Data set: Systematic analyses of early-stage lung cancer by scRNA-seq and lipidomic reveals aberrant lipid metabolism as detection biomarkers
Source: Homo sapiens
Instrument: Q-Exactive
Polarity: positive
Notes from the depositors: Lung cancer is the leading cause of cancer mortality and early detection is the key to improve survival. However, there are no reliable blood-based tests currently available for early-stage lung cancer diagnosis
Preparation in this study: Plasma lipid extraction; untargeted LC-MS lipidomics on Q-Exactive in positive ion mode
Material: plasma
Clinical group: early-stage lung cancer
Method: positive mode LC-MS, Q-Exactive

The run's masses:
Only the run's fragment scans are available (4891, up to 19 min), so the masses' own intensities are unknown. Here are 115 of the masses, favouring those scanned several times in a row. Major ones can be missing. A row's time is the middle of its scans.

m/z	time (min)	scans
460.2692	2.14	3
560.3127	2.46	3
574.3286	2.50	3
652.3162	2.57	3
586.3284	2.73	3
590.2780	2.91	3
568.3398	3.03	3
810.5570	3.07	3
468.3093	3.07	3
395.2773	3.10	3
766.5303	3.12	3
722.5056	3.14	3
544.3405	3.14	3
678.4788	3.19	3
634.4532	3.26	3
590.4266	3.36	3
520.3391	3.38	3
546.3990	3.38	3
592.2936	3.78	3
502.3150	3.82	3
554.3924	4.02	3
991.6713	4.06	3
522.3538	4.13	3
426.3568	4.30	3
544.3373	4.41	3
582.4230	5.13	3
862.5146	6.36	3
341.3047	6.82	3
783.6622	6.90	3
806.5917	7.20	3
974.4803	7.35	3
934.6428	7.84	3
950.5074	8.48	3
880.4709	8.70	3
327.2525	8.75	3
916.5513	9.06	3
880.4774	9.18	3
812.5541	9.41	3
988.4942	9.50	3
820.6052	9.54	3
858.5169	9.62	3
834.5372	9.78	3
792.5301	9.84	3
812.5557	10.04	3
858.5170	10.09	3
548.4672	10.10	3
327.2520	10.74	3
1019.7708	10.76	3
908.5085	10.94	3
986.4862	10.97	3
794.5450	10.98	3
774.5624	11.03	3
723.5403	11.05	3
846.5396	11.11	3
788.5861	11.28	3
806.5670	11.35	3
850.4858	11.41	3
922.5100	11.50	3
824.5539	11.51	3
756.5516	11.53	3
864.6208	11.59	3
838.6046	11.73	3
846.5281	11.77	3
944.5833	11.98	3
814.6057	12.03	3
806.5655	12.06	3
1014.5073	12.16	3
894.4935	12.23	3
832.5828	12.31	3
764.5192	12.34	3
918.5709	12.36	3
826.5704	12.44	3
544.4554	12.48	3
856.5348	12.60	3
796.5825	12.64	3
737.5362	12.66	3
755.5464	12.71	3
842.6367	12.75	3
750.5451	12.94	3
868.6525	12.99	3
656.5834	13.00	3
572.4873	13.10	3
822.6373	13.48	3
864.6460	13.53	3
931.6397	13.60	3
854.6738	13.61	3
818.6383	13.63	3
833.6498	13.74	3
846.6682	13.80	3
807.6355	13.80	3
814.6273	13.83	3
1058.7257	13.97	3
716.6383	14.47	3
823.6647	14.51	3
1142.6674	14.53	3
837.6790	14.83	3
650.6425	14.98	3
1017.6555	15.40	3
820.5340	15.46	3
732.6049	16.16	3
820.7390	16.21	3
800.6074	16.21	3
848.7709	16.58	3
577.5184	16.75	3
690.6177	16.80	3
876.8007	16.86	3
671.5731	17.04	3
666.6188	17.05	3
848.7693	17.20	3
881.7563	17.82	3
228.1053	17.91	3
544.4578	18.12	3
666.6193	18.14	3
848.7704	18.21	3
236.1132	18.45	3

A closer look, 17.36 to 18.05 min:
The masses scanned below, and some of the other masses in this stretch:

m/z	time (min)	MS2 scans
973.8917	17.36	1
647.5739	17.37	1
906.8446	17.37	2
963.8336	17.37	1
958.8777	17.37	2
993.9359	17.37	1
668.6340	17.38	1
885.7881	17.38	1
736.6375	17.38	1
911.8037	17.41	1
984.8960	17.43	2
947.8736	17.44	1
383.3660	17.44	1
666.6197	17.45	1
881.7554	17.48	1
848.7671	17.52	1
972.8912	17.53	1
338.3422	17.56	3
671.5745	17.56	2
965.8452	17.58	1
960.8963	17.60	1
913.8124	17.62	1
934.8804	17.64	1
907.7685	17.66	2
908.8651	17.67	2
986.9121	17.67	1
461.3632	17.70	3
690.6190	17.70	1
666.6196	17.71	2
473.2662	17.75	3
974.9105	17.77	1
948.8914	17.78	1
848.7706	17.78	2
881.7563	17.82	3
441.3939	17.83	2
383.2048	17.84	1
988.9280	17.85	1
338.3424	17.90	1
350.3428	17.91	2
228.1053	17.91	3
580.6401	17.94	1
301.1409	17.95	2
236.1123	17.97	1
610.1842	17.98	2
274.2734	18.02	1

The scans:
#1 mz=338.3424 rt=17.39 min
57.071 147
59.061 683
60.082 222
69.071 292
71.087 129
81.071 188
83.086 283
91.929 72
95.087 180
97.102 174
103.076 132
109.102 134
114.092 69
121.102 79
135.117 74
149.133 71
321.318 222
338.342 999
Likely formula C22H43NO ([M+H]+, ion C22H44NO+).
Peak assignments: 338.342 = precursor; 321.318 = C22H41O+ (loss of NH3); 149.133 = C11H17+; 135.117 = C10H15+; 121.102 = C9H13+; 114.092 = C6H12NO+; 109.102 = C8H13+; 97.102 = C7H13+; 95.087 = C7H11+; 83.086 = C6H11+; 81.071 = C6H9+; 71.087 = C5H11+; 69.071 = C5H9+; 60.082 = C3H10N+; 57.071 = C4H9+

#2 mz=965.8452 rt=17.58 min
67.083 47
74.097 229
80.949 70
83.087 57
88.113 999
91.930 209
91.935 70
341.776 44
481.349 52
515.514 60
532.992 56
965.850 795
Ion formula C61H114NaO6+; adduct and structure open. Another ion of the same compound would help confirm this. Much of the strong signal is not assigned to this ion.

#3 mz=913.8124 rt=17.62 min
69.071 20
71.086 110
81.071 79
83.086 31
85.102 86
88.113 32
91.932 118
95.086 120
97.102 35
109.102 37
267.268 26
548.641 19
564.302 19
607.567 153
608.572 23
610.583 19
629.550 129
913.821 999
Tentative composition C57H110NaO6+.
Peak assignments: 913.821 = precursor; 629.550 = C39H74NaO4+; 267.268 = C18H35O+; 109.102 = C8H13+; 97.102 = C7H13+; 95.086 = C7H11+; 85.102 = C6H13+; 83.086 = C6H11+; 81.071 = C6H9+; 71.086 = C5H11+; 69.071 = C5H9+

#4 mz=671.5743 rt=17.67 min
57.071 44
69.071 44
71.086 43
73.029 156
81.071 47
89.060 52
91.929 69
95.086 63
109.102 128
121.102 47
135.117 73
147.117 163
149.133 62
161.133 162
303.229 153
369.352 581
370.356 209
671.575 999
Tentative composition C45H76NaO2+.
Peak assignments: 671.575 = precursor; 303.229 = C18H32NaO2+; 161.133 = C12H17+; 149.133 = C11H17+; 147.117 = C11H15+; 135.117 = C10H15+; 121.102 = C9H13+; 109.102 = C8H13+; 95.086 = C7H11+; 81.071 = C6H9+; 73.029 = C3H5O2+; 71.086 = C5H11+; 69.071 = C5H9+; 57.071 = C4H9+

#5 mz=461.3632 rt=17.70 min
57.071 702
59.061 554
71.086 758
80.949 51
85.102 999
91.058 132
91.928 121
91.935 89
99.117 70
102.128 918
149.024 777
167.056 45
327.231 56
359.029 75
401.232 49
Tentatively 2-O-(8-methylnonyl) 1-O-undecyl benzene-1,2-dicarboxylate, CCCCCCCCCCCOC(=O)c1ccccc1C(=O)OCCCCCCCC(C)C or a related isomer (C29H48O4, [M+H]+). This scan alone may not settle the call.
Peak assignments: 149.024 = C8H5O3+; 99.117 = C7H15+; 85.102 = C6H13+; 71.086 = C5H11+; 57.071 = C4H9+

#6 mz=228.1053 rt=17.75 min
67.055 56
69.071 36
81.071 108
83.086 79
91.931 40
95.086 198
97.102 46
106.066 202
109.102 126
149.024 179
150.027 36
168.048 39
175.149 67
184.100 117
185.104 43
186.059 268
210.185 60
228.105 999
Tentative composition C11H18NO2S+. This spectrum alone may not be enough to confirm it.
Peak assignments: 228.105 = precursor; 186.059 = C8H12NO2S+ (loss of C3H6); 168.048 = C8H10NOS+ (loss of C3H8O); 109.102 = C8H13+; 106.066 = C7H8N+; 97.102 = C7H13+; 95.086 = C7H11+; 83.086 = C6H11+; 81.071 = C6H9+; 69.071 = C5H9+; 67.055 = C5H7+

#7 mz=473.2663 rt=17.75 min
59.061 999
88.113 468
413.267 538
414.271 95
By mass alone: 88.113 C5H14N+, 59.061 C2H7N2+.

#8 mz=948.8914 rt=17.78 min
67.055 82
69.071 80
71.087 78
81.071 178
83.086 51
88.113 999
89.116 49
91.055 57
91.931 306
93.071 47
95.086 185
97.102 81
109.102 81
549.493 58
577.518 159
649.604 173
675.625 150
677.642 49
Tentative composition C60H118NO6+.
Peak assignments: 677.642 = C44H85O4+; 577.518 = C37H69O4+; 549.493 = C35H65O4+; 109.102 = C8H13+; 97.102 = C7H13+; 95.086 = C7H11+; 93.071 = C7H9+; 91.055 = C7H7+; 83.086 = C6H11+; 81.071 = C6H9+; 71.087 = C5H11+; 69.071 = C5H9+; 67.055 = C5H7+

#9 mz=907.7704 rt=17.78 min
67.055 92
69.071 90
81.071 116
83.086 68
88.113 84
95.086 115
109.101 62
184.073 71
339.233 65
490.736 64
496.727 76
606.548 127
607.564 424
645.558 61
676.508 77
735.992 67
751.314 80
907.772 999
A weak lead: HexCer 48:4;O2, C54H99NO8, [M+NH4]+.
Peak assignments: 907.772 = precursor; 645.558 = C40H73N2O4+; 607.564 = C39H75O4+; 606.548 = C38H72NO4+; 339.233 = C23H31O2+; 109.101 = C8H13+; 95.086 = C7H11+; 88.113 = C5H14N+; 83.086 = C6H11+; 81.071 = C6H9+; 69.071 = C5H9+; 67.055 = C5H7+

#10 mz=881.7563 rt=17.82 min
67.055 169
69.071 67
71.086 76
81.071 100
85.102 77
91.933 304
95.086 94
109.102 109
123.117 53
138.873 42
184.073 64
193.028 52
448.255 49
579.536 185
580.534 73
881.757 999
Tentative composition C55H102NaO6+. This scan alone may not settle the call.
Peak assignments: 881.757 = precursor; 123.117 = C9H15+; 109.102 = C8H13+; 95.086 = C7H11+; 85.102 = C6H13+; 81.071 = C6H9+; 71.086 = C5H11+; 69.071 = C5H9+; 67.055 = C5H7+

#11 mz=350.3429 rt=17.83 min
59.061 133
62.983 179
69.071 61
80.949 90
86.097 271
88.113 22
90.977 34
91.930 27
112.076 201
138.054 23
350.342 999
Likely formula C23H43NO ([M+H]+, ion C23H44NO+).
Peak assignments: 350.342 = precursor; 112.076 = C6H10NO+; 88.113 = C5H14N+; 86.097 = C5H12N+; 69.071 = C5H9+

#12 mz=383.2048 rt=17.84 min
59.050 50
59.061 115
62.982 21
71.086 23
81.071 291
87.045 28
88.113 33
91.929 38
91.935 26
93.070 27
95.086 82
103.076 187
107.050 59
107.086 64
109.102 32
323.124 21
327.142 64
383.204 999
Likely Tributyl citrate, CCCCOC(=O)CC(O)(CC(=O)OCCCC)C(=O)OCCCC (C18H32O7, [M+Na]+). This scan alone may not settle the call.
Candidates for C18H32O7 [M+Na]+, with the chance of each: Tributyl citrate, CCCCOC(=O)CC(O)(CC(=O)OCCCC)C(=O)OCCCC 0.74; none of these 0.26
Peak assignments: 383.204 = precursor; 327.142 = C14H24NaO7+ (loss of C4H8); 109.102 = C8H13+; 107.086 = C8H11+; 107.050 = C7H7O+; 103.076 = C5H11O2+ from *C(=O)OCCCC; 95.086 = C7H11+; 93.070 = C7H9+; 87.045 = C4H7O2+; 81.071 = C6H9+; 71.086 = C5H11+; 59.050 = C3H7O+

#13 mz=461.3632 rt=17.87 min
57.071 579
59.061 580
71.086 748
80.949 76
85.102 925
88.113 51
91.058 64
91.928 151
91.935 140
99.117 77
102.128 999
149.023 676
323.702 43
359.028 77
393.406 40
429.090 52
Likely formula C29H48O4 ([M+H]+, ion C29H49O4+).
Peak assignments: 149.023 = C8H5O3+; 99.117 = C7H15+; 85.102 = C6H13+; 71.086 = C5H11+; 57.071 = C4H9+

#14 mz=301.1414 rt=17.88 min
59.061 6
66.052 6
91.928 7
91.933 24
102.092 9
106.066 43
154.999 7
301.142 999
By mass alone: 106.066 C7H8N+, 59.061 C2H7N2+.

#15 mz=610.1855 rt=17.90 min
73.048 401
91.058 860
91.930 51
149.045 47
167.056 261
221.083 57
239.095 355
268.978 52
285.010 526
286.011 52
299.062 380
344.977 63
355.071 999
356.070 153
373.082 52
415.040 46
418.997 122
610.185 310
Likely siloxane background ion.

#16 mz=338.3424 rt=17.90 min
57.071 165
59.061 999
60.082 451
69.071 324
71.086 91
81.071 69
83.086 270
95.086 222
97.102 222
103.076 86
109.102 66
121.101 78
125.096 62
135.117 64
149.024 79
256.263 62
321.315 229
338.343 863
Likely formula C22H43NO ([M+H]+, ion C22H44NO+).
Peak assignments: 338.343 = precursor; 321.315 = C22H41O+ (loss of NH3); 256.263 = C16H34NO+ (loss of C6H10); 135.117 = C10H15+; 125.096 = C8H13O+; 121.101 = C9H13+; 109.102 = C8H13+; 97.102 = C7H13+; 95.086 = C7H11+; 83.086 = C6H11+; 81.071 = C6H9+; 71.086 = C5H11+; 69.071 = C5H9+; 60.082 = C3H10N+; 57.071 = C4H9+

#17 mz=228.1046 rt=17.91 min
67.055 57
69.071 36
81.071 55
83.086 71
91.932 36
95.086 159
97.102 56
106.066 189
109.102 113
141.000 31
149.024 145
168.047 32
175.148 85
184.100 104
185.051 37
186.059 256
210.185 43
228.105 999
Tentative composition C11H18NO2S+. This spectrum alone may not be enough to confirm it.
Peak assignments: 228.105 = precursor; 186.059 = C8H12NO2S+ (loss of C3H6); 168.047 = C8H10NOS+ (loss of C3H8O); 141.000 = C6H5O2S+ (loss of C5H13N); 109.102 = C8H13+; 106.066 = C7H8N+; 97.102 = C7H13+; 95.086 = C7H11+; 83.086 = C6H11+; 81.071 = C6H9+; 69.071 = C5H9+; 67.055 = C5H7+

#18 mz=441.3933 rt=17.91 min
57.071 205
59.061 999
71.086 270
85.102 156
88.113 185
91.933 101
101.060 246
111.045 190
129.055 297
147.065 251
Likely formula C27H52O4 ([M+H]+, ion C27H53O4+). Class: Fatty Acyls.
Candidates for C27H52O4 [M+H]+, with the chance of each: CCCCCCCCCCCCCOC(=O)CCCCC(=O)OCCCCCCCC (in silico) 0.14; none of these 0.86
Peak assignments: 147.065 = C6H11O4+; 129.055 = C6H9O3+; 111.045 = C6H7O2+; 101.060 = C5H9O2+; 85.102 = C6H13+; 71.086 = C5H11+; 57.071 = C4H9+

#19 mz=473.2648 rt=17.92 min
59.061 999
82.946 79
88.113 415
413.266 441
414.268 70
By mass alone: 88.113 C5H14N+, 59.061 C2H7N2+. Formula candidates: C26H37N2O6+, score 0.21.

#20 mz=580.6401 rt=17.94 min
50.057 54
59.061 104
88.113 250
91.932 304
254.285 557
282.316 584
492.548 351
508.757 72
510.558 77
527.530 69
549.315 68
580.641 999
Ion formula C39H82NO+; adduct and structure open.
Peak assignments: 580.641 = precursor; 492.548 = C34H70N+ (loss of C5H12O); 282.316 = C19H40N+; 254.285 = C17H36N+; 88.113 = C5H14N+

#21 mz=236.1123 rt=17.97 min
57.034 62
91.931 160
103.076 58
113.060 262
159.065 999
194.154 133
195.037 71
Tentatively triacetin, CC(=O)OCC(COC(C)=O)OC(C)=O (C9H14O6, [M+NH4]+).
Candidates for C9H14O6 [M+NH4]+, with the chance of each: triacetin, CC(=O)OCC(COC(C)=O)OC(C)=O 0.59; 1,1-diacetyloxypropan-2-yl acetate, CC(=O)OC(C)C(OC(C)=O)OC(C)=O 0.10; 3,3-diacetyloxypropyl acetate, CC(=O)OCCC(OC(C)=O)OC(C)=O 0.03; none of these 0.28
Peak assignments: 159.065 = C7H11O4+ (loss of C2H7NO2); 113.060 = C6H9O2+; 103.076 = C5H11O2+; 57.034 = C3H5O+

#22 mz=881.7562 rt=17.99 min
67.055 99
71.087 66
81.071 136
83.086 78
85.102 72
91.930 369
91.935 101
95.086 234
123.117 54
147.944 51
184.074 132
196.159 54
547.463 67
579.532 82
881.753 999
By mass alone: 123.117 C9H15+, 95.086 C7H11+, 85.102 C6H13+, 83.086 C6H11+, 81.071 C6H9+, 71.087 C5H11+, 67.055 C5H7+.

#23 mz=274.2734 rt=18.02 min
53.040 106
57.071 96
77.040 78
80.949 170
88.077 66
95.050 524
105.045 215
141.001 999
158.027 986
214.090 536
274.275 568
Ion formula C16H36NO2+; adduct and structure open. Much of the strong signal is not assigned to this ion.

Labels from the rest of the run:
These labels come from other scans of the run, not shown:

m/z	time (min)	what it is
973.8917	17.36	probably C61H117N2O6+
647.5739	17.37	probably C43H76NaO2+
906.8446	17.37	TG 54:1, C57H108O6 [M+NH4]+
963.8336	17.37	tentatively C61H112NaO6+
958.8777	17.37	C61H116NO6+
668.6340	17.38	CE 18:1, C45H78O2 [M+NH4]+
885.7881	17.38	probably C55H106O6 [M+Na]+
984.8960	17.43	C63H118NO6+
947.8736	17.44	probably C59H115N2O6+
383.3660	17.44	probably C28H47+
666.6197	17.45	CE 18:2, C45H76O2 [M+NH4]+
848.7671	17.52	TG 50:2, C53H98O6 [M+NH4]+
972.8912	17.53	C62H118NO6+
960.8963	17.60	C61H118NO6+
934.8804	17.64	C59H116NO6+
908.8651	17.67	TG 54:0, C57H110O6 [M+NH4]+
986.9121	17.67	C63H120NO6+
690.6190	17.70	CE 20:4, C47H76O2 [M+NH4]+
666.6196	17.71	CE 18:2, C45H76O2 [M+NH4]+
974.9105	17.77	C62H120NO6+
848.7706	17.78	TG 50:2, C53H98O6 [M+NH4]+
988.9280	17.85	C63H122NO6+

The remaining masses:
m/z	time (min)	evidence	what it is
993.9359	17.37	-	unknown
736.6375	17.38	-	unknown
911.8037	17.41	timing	probably [M+Na]+ of the molecule that gives 906.8446 (TG 54:1)
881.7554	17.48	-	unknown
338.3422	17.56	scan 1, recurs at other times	probably C22H43NO [M+H]+ (perhaps background, or a peak's tail)
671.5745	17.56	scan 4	tentatively C45H76NaO2+
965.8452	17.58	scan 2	probably C61H114NaO6+ (the spectrum may be mixed)
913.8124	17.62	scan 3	tentatively C57H110NaO6+
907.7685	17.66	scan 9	tentatively HexCer 48:4;O2, C54H99NO8 [M+NH4]+
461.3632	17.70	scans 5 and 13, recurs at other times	tentatively 2-O-(8-methylnonyl) 1-O-undecyl benzene-1,2-dicarboxylate or an isomer, C29H48O4 [M+H]+, usually a lab contaminant (perhaps background, or a peak's tail)
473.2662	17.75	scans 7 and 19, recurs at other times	unknown (perhaps background, or a peak's tail)
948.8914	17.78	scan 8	tentatively C60H118NO6+
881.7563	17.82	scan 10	tentatively C55H102NaO6+
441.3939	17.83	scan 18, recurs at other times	probably C27H52O4 [M+H]+ (perhaps background, or a peak's tail)
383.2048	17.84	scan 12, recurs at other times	likely Tributyl citrate, C18H32O7 [M+Na]+, usually a lab contaminant (perhaps background, or a peak's tail)
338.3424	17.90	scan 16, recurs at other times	probably C22H43NO [M+H]+ (perhaps background, or a peak's tail)
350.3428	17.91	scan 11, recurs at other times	probably C23H43NO [M+H]+ (perhaps background, or a peak's tail)
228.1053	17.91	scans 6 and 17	tentatively C11H18NO2S+
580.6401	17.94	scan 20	C39H82NO+
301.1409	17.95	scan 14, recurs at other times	unknown (perhaps background, or a peak's tail)
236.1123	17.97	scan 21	tentatively triacetin, C9H14O6 [M+NH4]+
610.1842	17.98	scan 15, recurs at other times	probably a siloxane background ion (perhaps background, or a peak's tail)
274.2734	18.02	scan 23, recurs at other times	probably C16H36NO2+ (the spectrum may be mixed) (perhaps background, or a peak's tail)

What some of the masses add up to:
- At 17.37 min, 2 masses probably come from one molecule, TG 54:1 (C57H108O6): 906.8446 [M+NH4]+ and 911.8037 [M+Na]+.